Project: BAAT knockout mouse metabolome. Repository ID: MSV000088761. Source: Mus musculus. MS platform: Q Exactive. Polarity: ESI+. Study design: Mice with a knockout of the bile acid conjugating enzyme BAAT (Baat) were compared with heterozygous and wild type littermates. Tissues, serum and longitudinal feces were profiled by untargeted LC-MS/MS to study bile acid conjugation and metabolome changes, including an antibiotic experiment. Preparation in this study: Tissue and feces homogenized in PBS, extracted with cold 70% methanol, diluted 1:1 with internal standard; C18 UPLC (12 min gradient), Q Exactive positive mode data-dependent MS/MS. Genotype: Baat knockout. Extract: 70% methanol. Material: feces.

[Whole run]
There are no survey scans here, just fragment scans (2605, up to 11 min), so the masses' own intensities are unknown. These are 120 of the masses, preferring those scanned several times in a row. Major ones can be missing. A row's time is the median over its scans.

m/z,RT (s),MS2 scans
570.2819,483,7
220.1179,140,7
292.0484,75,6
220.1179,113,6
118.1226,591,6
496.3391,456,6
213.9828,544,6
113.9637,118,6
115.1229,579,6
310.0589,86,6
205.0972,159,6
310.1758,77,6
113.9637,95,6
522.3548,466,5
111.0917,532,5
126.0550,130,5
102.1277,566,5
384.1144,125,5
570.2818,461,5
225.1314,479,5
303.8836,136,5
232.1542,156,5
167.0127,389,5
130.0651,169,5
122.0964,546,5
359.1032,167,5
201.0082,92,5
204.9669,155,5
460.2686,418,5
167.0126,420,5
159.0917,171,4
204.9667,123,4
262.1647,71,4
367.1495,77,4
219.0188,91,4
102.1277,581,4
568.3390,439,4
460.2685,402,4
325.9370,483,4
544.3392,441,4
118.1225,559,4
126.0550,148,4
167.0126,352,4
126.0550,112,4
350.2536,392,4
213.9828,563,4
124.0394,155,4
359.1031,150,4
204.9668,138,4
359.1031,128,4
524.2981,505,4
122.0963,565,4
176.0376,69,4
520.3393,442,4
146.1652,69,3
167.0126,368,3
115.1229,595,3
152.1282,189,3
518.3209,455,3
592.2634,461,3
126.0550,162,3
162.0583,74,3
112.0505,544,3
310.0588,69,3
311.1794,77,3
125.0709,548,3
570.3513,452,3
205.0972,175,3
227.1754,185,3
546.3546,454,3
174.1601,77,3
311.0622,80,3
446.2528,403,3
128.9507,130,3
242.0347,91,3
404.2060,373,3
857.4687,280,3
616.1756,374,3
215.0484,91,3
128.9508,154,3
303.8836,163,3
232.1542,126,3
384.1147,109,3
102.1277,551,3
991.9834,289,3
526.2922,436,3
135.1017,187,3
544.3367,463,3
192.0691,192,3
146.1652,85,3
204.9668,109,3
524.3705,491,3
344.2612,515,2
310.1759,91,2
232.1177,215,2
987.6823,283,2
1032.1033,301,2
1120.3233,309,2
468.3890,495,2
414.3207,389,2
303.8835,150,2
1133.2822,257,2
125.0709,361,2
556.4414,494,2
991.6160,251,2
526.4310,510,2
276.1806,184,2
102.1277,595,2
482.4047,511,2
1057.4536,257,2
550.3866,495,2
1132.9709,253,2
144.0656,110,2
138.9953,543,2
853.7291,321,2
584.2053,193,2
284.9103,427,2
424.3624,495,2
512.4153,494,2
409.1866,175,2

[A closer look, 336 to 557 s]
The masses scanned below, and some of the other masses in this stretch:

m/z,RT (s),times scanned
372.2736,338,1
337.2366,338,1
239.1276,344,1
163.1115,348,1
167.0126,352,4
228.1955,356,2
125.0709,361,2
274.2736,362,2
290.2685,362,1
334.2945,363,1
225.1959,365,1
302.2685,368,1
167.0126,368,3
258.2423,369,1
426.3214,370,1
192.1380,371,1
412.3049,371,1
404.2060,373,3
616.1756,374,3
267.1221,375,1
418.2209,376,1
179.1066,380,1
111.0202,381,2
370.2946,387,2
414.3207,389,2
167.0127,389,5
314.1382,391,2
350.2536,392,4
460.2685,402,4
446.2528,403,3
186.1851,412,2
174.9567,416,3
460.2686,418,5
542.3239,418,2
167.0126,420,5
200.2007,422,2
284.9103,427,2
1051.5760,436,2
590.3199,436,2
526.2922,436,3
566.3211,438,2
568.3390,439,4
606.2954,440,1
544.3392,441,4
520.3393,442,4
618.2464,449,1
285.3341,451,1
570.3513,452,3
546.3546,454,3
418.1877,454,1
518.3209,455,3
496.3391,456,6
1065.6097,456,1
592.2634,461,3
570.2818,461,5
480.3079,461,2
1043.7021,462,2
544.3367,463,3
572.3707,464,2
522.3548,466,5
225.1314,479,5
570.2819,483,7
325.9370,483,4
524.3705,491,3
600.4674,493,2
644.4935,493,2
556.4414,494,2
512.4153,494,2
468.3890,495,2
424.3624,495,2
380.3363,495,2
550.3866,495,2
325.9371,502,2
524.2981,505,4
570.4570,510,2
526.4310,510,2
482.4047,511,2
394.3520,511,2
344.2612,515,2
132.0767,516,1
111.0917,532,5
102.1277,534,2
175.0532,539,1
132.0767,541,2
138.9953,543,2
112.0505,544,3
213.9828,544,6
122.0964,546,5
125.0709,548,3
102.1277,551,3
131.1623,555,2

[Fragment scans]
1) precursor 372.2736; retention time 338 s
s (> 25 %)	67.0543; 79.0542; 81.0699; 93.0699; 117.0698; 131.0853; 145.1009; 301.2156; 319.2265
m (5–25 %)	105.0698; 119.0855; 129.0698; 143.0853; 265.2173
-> [M+NH4]+, C20H34O5, CCCCCC(O)C=CC1C(O)CC(O)C1CC=CCCCC(=O)O, dinoprost [level 2]. (Lipids and lipid-like molecules / Fatty Acyls).
Peaks:
- 67.0543 C5H7+
- 79.0542 C6H7+
- 81.0699 C6H9+
- 93.0699 C7H9+
- 105.0698 C8H9+
- 117.0698 C9H9+
- 119.0855 C9H11+
- 129.0698 C10H9+
- 131.0853 C10H11+
- 143.0853 C11H11+
- 145.1009 C11H13+
- 301.2156 C20H29O2+
- 319.2265 C20H31O3+ (loss of 2 H2O + NH3)

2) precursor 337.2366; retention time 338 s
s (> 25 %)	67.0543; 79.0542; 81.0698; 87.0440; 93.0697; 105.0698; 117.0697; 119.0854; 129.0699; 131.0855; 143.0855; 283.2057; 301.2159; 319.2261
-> Elutes with scan 1, and the two masses fit one molecule, C20H34O5, as [M+NH4]+ there and [M+H-H2O]+ here. That would make the ion C20H33O4+.
Peaks:
- 67.0543 C5H7+
- 79.0542 C6H7+
- 81.0698 C6H9+
- 87.0440 C4H7O2+
- 93.0697 C7H9+
- 105.0698 C8H9+
- 117.0697 C9H9+
- 119.0854 C9H11+
- 129.0699 C10H9+
- 131.0855 C10H11+
- 143.0855 C11H11+
- 283.2057 C20H27O+ (loss of 3 H2O)
- 301.2159 C20H29O2+ (loss of 2 H2O)
- 319.2261 C20H31O3+ (loss of H2O)

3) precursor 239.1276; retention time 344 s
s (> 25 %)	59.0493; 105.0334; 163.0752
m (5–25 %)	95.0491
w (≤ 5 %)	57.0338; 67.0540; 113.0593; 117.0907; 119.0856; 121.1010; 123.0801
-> Likely formula C13H18O4 ([M+H]+, ion C13H19O4+). (p = 0.96).
Ranked candidates for C13H18O4 [M+H]+:
- 2-[2-(2-methoxyethoxy)ethoxy]-1-phenylethanone, COCCOCCOCC(=O)c1ccccc1 (0.14)
- 1-(2-hydroxypropoxy)propan-2-yl benzoate, CC(O)COCC(C)OC(=O)c1ccccc1 (0.09)
- something else (0.77)
Peaks:
- 59.0493 C3H7O+
- 95.0491 C6H7O+
- 105.0334 C7H5O+
- 117.0907 C6H13O2+
- 163.0752 C10H11O2+ (loss of C3H8O2)

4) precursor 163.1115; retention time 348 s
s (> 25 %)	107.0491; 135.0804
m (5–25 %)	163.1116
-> Ion formula C11H15O+; adduct and structure open. (p = 1.00).
Peaks:
- 107.0491 C7H7O+ (loss of C4H8)
- 135.0804 C9H11O+ (loss of C2H4)
- 163.1116 C11H15O+ (precursor)

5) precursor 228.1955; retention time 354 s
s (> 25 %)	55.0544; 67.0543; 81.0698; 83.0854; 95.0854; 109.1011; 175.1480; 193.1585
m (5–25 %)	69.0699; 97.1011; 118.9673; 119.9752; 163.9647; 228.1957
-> Ion formula C13H26NO2+; adduct and structure open. (p = 0.93).
Peaks:
- 55.0544 C4H7+
- 67.0543 C5H7+
- 69.0699 C5H9+
- 81.0698 C6H9+
- 83.0854 C6H11+
- 95.0854 C7H11+
- 97.1011 C7H13+
- 109.1011 C8H13+
- 175.1480 C13H19+ (loss of 2 H2O + NH3)
- 193.1585 C13H21O+ (loss of H2O + NH3)
- 228.1957 C13H26NO2+ (precursor)

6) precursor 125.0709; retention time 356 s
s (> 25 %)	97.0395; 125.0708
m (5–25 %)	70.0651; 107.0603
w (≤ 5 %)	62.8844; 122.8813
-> Likely formula C6H8N2O ([M+H]+, ion C6H9N2O+). (p = 0.93).
Ranked candidates for C6H8N2O [M+H]+:
- 3-ethoxypyridazine, CCOc1cccnn1 (0.33)
- 2-ethoxypyrazine, CCOc1cnccn1 (0.19)
- 2-ethylpyridazin-3-one, CCn1ncccc1=O (0.04)
- something else (0.44)
Peaks:
- 70.0651 C4H8N+ (loss of C2HNO)
- 97.0395 C4H5N2O+ (loss of C2H4)
- 107.0603 C6H7N2+ (loss of H2O)
- 125.0708 C6H9N2O+ (precursor)

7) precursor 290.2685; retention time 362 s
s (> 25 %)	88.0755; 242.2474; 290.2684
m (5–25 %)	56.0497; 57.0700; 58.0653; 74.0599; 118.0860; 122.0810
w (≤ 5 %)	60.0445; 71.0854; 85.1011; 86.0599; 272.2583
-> Ion formula C16H36NO3+; adduct and structure open. (p = 0.99).
Peaks:
- 56.0497 C3H6N+
- 57.0700 C4H9+
- 58.0653 C3H8N+
- 60.0445 C2H6NO+
- 71.0854 C5H11+
- 74.0599 C3H8NO+
- 88.0755 C4H10NO+
- 118.0860 C5H12NO2+
- 122.0810 C4H12NO3+
- 242.2474 C15H32NO+ (loss of CH4O2)
- 272.2583 C16H34NO2+ (loss of H2O)
- 290.2684 C16H36NO3+ (precursor)

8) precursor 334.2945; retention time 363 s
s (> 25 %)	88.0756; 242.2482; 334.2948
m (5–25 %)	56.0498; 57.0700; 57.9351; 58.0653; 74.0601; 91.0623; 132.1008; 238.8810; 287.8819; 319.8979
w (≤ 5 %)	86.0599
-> Ion formula C18H40NO4+; adduct and structure open. (p = 0.97). Likely class: Organonitrogen compounds.
Peaks:
- 56.0498 C3H6N+
- 57.0700 C4H9+
- 58.0653 C3H8N+
- 74.0601 C3H8NO+
- 86.0599 C4H8NO+
- 88.0756 C4H10NO+
- 132.1008 C6H14NO2+
- 242.2482 C15H32NO+ (loss of C3H8O3)
- 334.2948 C18H40NO4+ (precursor)

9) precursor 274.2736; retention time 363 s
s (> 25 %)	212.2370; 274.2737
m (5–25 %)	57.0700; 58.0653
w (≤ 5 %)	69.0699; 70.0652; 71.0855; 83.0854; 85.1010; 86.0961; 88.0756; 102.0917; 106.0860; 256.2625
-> Likely formula C16H35NO2 ([M+H]+, ion C16H36NO2+). (p = 0.96).
Ranked candidates for C16H35NO2 [M+H]+:
- 2-[2-(dodecylamino)ethoxy]ethanol, CCCCCCCCCCCCNCCOCCO (0.08)
- Lauryldiethanolamine, CCCCCCCCCCCCN(CCO)CCO (0.05)
- something else (0.87)
Peaks:
- 57.0700 C4H9+
- 58.0653 C3H8N+
- 69.0699 C5H9+
- 70.0652 C4H8N+
- 71.0855 C5H11+
- 88.0756 C4H10NO+
- 106.0860 C4H12NO2+
- 212.2370 C14H30N+ (loss of C2H6O2)
- 274.2737 C16H36NO2+ (precursor)

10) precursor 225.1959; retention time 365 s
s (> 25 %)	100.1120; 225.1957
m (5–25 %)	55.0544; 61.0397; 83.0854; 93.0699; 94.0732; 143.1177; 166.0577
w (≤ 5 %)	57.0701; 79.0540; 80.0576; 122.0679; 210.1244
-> C13H24N2O, seen as [M+H]+; assigned to Dicyclohexylurea, O=C(NC1CCCCC1)NC1CCCCC1. (p = 0.96). Likely class: Organic carbonic acids and derivatives.
Ranked candidates for C13H24N2O [M+H]+:
- Dicyclohexylurea, O=C(NC1CCCCC1)NC1CCCCC1 (0.96)
- something else (0.04)
Peaks:
- 55.0544 C4H7+
- 57.0701 C4H9+
- 79.0540 C6H7+
- 83.0854 C6H11+ (piece *C1CCCCC1)
- 93.0699 C7H9+
- 100.1120 C6H14N+ (piece *NC1CCCCC1)
- 143.1177 C7H15N2O+ (piece *NC(=O)NC1CCCCC1)
- 225.1957 C13H25N2O+ (precursor)

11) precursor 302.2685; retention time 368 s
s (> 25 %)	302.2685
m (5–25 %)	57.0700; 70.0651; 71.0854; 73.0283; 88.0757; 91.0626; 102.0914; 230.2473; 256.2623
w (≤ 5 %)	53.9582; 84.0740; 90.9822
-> Likely formula C17H35NO3 ([M+H]+, ion C17H36NO3+). (p = 0.75).
Peaks:
- 57.0700 C4H9+
- 70.0651 C4H8N+
- 71.0854 C5H11+
- 73.0283 C3H5O2+
- 88.0757 C4H10NO+
- 102.0914 C5H12NO+
- 230.2473 C14H32NO+ (loss of C3H4O2)
- 256.2623 C16H34NO+ (loss of CH2O2)
- 302.2685 C17H36NO3+ (precursor)

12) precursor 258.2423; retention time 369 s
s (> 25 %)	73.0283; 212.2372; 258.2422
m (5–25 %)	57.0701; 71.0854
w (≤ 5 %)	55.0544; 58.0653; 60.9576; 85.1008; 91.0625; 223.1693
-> Likely formula C15H31NO2 ([M+H]+, ion C15H32NO2+). (p = 0.85).
Peaks:
- 55.0544 C4H7+
- 57.0701 C4H9+
- 58.0653 C3H8N+
- 71.0854 C5H11+
- 73.0283 C3H5O2+
- 85.1008 C6H13+
- 212.2372 C14H30N+ (loss of CH2O2)
- 258.2422 C15H32NO2+ (precursor)

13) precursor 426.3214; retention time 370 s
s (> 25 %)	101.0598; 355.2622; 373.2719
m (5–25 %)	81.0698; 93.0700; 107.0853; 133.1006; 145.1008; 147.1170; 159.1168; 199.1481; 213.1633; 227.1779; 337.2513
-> Level 3: C24H40O5 | [M+NH4]+ | cholic acid or isomer | CC(CCC(=O)O)C1CCC2C3C(O)CC4CC(O)CCC4(C)C3CC(O)C12C.
Peaks:
- 81.0698 C6H9+
- 93.0700 C7H9+
- 101.0598 C5H9O2+
- 107.0853 C8H11+
- 133.1006 C10H13+
- 145.1008 C11H13+
- 147.1170 C11H15+
- 159.1168 C12H15+
- 199.1481 C15H19+
- 213.1633 C16H21+
- 337.2513 C24H33O+
- 355.2622 C24H35O2+
- 373.2719 C24H37O3+ (loss of 2 H2O + NH3)

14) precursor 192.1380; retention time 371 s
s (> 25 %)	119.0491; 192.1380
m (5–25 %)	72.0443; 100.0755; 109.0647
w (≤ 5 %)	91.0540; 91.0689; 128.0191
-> Ion formula C12H18NO+; adduct and structure open. (p = 1.00).
Peaks:
- 72.0443 C3H6NO+
- 91.0540 C7H7+
- 100.0755 C5H10NO+ (loss of C7H8)
- 109.0647 C7H9O+ (loss of C5H9N)
- 119.0491 C8H7O+ (loss of C4H11N)
- 192.1380 C12H18NO+ (precursor)

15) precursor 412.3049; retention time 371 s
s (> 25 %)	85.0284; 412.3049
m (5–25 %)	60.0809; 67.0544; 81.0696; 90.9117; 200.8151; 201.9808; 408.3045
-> Fragments are those of a acylcarnitine. Mass fits CAR 16:2;O, C23H41NO5, as [M+H]+.
Peaks:
- 60.0809 C3H10N+
- 67.0544 C5H7+
- 81.0696 C6H9+
- 85.0284 C4H5O2+
- 412.3049 C23H42NO5+ (precursor)

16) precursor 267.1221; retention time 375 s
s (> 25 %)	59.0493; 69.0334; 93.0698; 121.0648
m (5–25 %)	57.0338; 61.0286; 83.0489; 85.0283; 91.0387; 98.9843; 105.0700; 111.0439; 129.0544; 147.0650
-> Ion formula C14H19O5+; adduct and structure open. (p = 1.00).
Ranked candidates for C14H20O6 [M+H-H2O]+:
- Cc1ccc(C2OC(CO)C(O)C(C(O)CO)O2)cc1 (0.06)
- Cc1ccc(C2OCC(O)C(C(O)C(O)CO)O2)cc1 (0.06)
- something else (0.88)
Peaks:
- 57.0338 C3H5O+
- 59.0493 C3H7O+
- 61.0286 C2H5O2+
- 69.0334 C4H5O+
- 83.0489 C5H7O+
- 85.0283 C4H5O2+
- 91.0387 C3H7O3+
- 93.0698 C7H9+
- 105.0700 C8H9+
- 111.0439 C6H7O2+
- 121.0648 C8H9O+
- 129.0544 C6H9O3+
- 147.0650 C6H11O4+

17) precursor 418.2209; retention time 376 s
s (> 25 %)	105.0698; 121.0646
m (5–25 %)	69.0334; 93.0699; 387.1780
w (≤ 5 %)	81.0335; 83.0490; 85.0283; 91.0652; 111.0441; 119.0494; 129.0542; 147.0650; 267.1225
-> Ion C22H29N5NaO2+; neutral C22H29N5O2, RDBE 11; structure open.
Peaks:
- 69.0334 C4H5O+
- 93.0699 C7H9+
- 105.0698 C8H9+
- 121.0646 C8H9O+
- 387.1780 C21H24N4NaO2+ (loss of CH5N)

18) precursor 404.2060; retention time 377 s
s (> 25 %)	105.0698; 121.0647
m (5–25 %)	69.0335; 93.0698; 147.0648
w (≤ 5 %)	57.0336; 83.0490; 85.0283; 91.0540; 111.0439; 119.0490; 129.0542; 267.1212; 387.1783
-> Likely formula C22H26O6 ([M+NH4]+, ion C22H30NO6+). (p = 0.97).
Ranked candidates for C22H26O6 [M+NH4]+:
- Cc1ccc(C2OC3COC(c4ccc(C)cc4)OC3C(C(O)CO)O2)cc1 (0.47)
- Cc1ccc(C2OCC(C(O)C(O)C3COC(c4ccc(C)cc4)O3)O2)cc1 (0.09)
- Cc1ccccc1C1OC2COC(c3ccccc3C)OC2C(C(O)CO)O1 (0.04)
- Cc1ccc(C2OCC(C3OC(c4ccc(C)cc4)OC3C(O)CO)O2)cc1 (0.03)
- something else (0.37)
Peaks:
- 69.0335 C4H5O+
- 83.0490 C5H7O+
- 85.0283 C4H5O2+
- 93.0698 C7H9+
- 105.0698 C8H9+
- 121.0647 C8H9O+
- 129.0542 C6H9O3+
- 147.0648 C6H11O4+

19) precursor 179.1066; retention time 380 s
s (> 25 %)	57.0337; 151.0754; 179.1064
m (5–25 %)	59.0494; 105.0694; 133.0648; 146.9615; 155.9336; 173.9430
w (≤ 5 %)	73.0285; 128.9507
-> Likely formula C11H14O2 ([M+H]+, ion C11H15O2+). (p = 0.96).
Ranked candidates for C11H14O2 [M+H]+:
- 1-(4-ethoxyphenyl)propan-1-one, CCOc1ccc(C(=O)CC)cc1 (0.19)
- 5-phenylvaleric acid, O=C(O)CCCCc1ccccc1 (0.05)
- something else (0.76)
Peaks:
- 57.0337 C3H5O+
- 59.0494 C3H7O+
- 73.0285 C3H5O2+
- 105.0694 C8H9+ (loss of C3H6O2)
- 133.0648 C9H9O+ (loss of C2H6O)
- 151.0754 C9H11O2+ (loss of C2H4)
- 179.1064 C11H15O2+ (precursor)

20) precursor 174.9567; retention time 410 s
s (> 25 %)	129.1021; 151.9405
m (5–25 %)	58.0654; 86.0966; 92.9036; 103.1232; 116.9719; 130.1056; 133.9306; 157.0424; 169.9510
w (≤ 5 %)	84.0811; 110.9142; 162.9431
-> Likely inorganic or metal-containing ion. A better scan would help confirm this. (p = 0.78)

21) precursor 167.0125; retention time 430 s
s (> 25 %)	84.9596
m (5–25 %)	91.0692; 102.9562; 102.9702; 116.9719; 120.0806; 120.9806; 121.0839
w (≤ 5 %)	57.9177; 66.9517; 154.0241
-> Probably not a sample metabolite as such: calcium adduct ion, CaC5H7N2O2+. (p = 0.86)

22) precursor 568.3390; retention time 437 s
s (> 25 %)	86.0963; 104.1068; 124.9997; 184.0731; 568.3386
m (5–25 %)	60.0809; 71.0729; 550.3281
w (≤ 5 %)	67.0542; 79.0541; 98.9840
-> [M+H]+ of LPC 22:6, C30H50NO7P (rule-based lipid annotation).
Peaks:
- 60.0809 C3H10N+
- 86.0963 C5H12N+
- 98.9840 H4O4P+
- 104.1068 C5H14NO+
- 124.9997 C2H6O4P+
- 184.0731 C5H15NO4P+
- 550.3281 C30H49NO6P+ (loss of H2O)
- 568.3386 C30H51NO7P+ (precursor)

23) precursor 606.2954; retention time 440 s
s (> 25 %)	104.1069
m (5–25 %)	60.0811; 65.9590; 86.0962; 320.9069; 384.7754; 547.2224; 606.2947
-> Appears at about the same time as scan 22, and together they fit one molecule, C30H50NO7P, as [M+H]+ there and [M+K]+ here. Probably LPC 22:6, C30H50NO7P, as [M+K]+. This ion alone may not settle the call. (p = 0.73).
Peaks:
- 60.0811 C3H10N+
- 86.0962 C5H12N+
- 104.1069 C5H14NO+
- 547.2224 C27H41KO7P+ (loss of C3H9N)
- 606.2947 C30H50KNO7P+ (precursor)

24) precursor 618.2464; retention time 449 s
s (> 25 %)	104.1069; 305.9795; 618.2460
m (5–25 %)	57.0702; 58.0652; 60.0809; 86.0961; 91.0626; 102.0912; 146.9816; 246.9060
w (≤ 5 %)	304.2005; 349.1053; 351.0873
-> Small ions: 104.1069 C5H14NO+, 102.0912 C5H12NO+, 86.0961 C5H12N+, 60.0809 C3H10N+, 58.0652 C3H8N+, 57.0702 C4H9+. Often a marker: 104.1069 (choline); isomers are possible.

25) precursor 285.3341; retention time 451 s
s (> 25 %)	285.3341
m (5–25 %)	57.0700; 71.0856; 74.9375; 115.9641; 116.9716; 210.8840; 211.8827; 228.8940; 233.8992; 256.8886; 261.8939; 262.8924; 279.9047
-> Ion formula C19H42N+; adduct and structure open. The selected precursor is its M+1 isotope peak.

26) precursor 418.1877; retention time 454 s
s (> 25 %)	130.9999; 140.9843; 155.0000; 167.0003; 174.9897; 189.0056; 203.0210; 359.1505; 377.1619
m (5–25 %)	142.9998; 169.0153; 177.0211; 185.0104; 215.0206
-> Likely metal adduct ion. (p = 0.76)

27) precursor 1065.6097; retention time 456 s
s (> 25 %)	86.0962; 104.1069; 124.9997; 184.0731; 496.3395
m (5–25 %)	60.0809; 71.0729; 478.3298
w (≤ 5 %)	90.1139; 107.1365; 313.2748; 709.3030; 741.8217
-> Small ions: 104.1069 C5H14NO+, 86.0962 C5H12N+, 60.0809 C3H10N+. Often a marker: 104.1069 (choline); isomers are possible.

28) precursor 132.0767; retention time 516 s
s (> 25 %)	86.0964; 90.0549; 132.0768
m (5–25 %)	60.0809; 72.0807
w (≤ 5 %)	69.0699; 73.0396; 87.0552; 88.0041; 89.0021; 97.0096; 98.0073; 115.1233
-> Ion formula C4H10N3O2+; adduct and structure open.

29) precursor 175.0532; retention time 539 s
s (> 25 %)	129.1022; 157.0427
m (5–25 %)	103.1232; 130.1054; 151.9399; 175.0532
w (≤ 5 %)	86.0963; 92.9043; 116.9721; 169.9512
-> Losses from the precursor: H2O to 157.0427.

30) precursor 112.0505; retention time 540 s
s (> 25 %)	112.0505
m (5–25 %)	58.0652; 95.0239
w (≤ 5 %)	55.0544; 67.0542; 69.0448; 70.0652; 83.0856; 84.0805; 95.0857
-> [M+H]+ of C4H5N3O, probably Cytosine, N=c1ccnc(O)[nH]1. (p = 0.74).
Ranked candidates for C4H5N3O [M+H]+:
- Cytosine, N=c1ccnc(O)[nH]1 (0.74)
- something else (0.26)
Peaks:
- 69.0448 C3H5N2+ (loss of HNCO)
- 95.0239 C4H3N2O+ (loss of NH3)
- 112.0505 C4H6N3O+ (precursor)

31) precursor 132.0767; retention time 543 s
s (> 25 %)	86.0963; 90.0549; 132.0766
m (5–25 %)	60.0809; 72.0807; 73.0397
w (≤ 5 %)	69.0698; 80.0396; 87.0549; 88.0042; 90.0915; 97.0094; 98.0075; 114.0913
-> Ion formula C4H10N3O2+; adduct and structure open.

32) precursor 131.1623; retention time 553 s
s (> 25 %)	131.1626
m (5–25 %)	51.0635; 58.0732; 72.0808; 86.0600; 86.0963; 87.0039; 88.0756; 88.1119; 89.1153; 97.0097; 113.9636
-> Ion formula C8H20N+; adduct and structure open. The selected precursor is its M+1 isotope peak.

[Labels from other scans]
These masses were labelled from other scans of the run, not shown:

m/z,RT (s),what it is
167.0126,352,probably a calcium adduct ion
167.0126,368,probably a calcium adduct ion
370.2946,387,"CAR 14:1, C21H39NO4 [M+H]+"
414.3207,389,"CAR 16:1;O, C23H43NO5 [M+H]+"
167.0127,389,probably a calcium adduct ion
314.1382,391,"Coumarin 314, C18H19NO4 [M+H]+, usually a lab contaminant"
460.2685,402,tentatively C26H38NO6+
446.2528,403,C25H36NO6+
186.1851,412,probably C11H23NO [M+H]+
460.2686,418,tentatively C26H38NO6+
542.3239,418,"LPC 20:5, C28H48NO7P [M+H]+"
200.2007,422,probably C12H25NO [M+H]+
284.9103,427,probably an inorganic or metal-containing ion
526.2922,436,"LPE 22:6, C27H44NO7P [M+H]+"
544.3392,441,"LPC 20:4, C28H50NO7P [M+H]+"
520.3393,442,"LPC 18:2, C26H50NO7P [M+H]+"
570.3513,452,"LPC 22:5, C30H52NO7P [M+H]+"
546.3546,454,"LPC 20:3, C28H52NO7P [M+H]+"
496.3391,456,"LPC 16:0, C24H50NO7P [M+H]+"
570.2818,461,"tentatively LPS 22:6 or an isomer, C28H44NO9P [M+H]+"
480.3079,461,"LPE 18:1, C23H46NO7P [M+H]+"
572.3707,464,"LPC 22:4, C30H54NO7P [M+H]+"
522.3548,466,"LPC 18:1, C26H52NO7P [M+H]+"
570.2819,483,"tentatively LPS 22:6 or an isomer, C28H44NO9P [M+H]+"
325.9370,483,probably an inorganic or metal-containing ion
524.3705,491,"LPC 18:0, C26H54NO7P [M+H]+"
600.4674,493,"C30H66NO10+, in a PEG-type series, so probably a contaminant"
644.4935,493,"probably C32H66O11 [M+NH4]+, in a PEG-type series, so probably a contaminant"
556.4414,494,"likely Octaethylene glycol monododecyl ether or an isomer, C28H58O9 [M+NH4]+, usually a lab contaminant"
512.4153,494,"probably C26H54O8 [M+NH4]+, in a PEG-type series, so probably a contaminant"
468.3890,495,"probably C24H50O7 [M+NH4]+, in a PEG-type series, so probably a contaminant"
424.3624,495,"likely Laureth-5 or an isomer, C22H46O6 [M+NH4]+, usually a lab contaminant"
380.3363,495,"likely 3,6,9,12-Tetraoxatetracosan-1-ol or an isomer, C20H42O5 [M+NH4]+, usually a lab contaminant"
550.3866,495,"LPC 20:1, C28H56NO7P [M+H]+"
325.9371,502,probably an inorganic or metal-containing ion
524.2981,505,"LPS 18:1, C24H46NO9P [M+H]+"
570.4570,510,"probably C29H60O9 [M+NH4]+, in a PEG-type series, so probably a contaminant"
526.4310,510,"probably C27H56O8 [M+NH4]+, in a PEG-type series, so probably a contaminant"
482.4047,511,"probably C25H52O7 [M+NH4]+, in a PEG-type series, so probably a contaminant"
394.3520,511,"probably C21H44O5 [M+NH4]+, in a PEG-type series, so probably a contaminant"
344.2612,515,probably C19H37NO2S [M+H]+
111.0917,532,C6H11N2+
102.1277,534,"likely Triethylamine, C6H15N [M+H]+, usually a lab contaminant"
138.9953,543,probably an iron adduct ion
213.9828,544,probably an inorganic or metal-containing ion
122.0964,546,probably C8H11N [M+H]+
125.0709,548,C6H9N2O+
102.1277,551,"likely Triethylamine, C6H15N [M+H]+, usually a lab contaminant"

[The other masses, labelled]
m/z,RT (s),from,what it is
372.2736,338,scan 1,"putatively dinoprost, C20H34O5 [M+NH4]+"
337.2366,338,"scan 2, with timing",probably [M+H-H2O]+ of the molecule that gives 372.2736 (putatively dinoprost)
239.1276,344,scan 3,probably C13H18O4 [M+H]+
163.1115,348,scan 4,C11H15O+
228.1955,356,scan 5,C13H26NO2+
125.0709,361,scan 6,probably C6H8N2O [M+H]+
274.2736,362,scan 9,probably C16H35NO2 [M+H]+
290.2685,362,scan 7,C16H36NO3+
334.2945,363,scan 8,C18H40NO4+
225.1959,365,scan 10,"Dicyclohexylurea, C13H24N2O [M+H]+, usually a lab contaminant"
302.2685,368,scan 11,probably C17H35NO3 [M+H]+
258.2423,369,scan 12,probably C15H31NO2 [M+H]+
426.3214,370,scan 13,"tentatively cholic acid or an isomer, C24H40O5 [M+NH4]+"
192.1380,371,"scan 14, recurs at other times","C12H18NO+ (perhaps background, or a peak's tail)"
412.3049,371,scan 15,"CAR 16:2;O, C23H41NO5 [M+H]+"
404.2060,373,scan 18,probably C22H26O6 [M+NH4]+
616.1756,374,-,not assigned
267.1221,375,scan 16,C14H19O5+
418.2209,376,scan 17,C22H29N5NaO2+
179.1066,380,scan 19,probably C11H14O2 [M+H]+
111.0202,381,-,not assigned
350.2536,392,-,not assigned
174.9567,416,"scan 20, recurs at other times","probably an inorganic or metal-containing ion (perhaps background, or a peak's tail)"
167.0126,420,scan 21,probably a calcium adduct ion
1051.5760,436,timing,probably [2M+H]+ of the molecule that gives 526.2922 (LPE 22:6)
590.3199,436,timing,probably [M+Na]+ of the molecule that gives 568.3390 (LPC 22:6)
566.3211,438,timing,probably [M+Na]+ of the molecule that gives 544.3392 (LPC 20:4)
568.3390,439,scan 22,"LPC 22:6, C30H50NO7P [M+H]+"
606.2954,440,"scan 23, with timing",probably [M+K]+ of the molecule that gives 568.3390 (LPC 22:6)
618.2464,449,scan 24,not assigned
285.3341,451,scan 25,perhaps an isotope peak of C19H42N+
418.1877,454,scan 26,probably a metal adduct ion
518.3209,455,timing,probably [M+Na]+ of the molecule that gives 496.3391 (LPC 16:0)
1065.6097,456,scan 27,not assigned
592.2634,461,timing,probably [M+Na]+ of the molecule that gives 570.2818 (tentatively LPS 22:6 or an isomer)
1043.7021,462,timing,probably [2M+H]+ of the molecule that gives 522.3548 (LPC 18:1)
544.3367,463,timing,probably [M+Na]+ of the molecule that gives 522.3548 (LPC 18:1)
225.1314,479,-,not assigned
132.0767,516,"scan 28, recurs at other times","probably C4H10N3O2+ (perhaps background, or a peak's tail)"
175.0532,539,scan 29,not assigned
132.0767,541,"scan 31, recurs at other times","probably C4H10N3O2+ (perhaps background, or a peak's tail)"
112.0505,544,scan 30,"likely Cytosine, C4H5N3O [M+H]+"
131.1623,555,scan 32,perhaps an isotope peak of C8H20N+

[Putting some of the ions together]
- At 338 s, 2 masses probably come from one molecule, putatively dinoprost (C20H34O5): 372.2736 [M+NH4]+ and 337.2366 [M+H-H2O]+.
- At 436 s, 2 masses probably come from one molecule, LPE 22:6 (C27H44NO7P): 526.2922 [M+H]+ and 1051.5760 [2M+H]+.
- At 439 s, 3 masses probably come from one molecule, LPC 22:6 (C30H50NO7P): 568.3390 [M+H]+, 590.3199 [M+Na]+ and 606.2954 [M+K]+.
- At 441 s, 2 masses probably come from one molecule, LPC 20:4 (C28H50NO7P): 544.3392 [M+H]+ and 566.3211 [M+Na]+.
- At 456 s, 2 masses probably come from one molecule, LPC 16:0 (C24H50NO7P): 496.3391 [M+H]+ and 518.3209 [M+Na]+.
- At 461 s, 2 masses probably come from one molecule, tentatively LPS 22:6 or an isomer (C28H44NO9P): 570.2818 [M+H]+ and 592.2634 [M+Na]+.
- At 466 s, 3 masses probably come from one molecule, LPC 18:1 (C26H52NO7P): 522.3548 [M+H]+, 544.3367 [M+Na]+ and 1043.7021 [2M+H]+.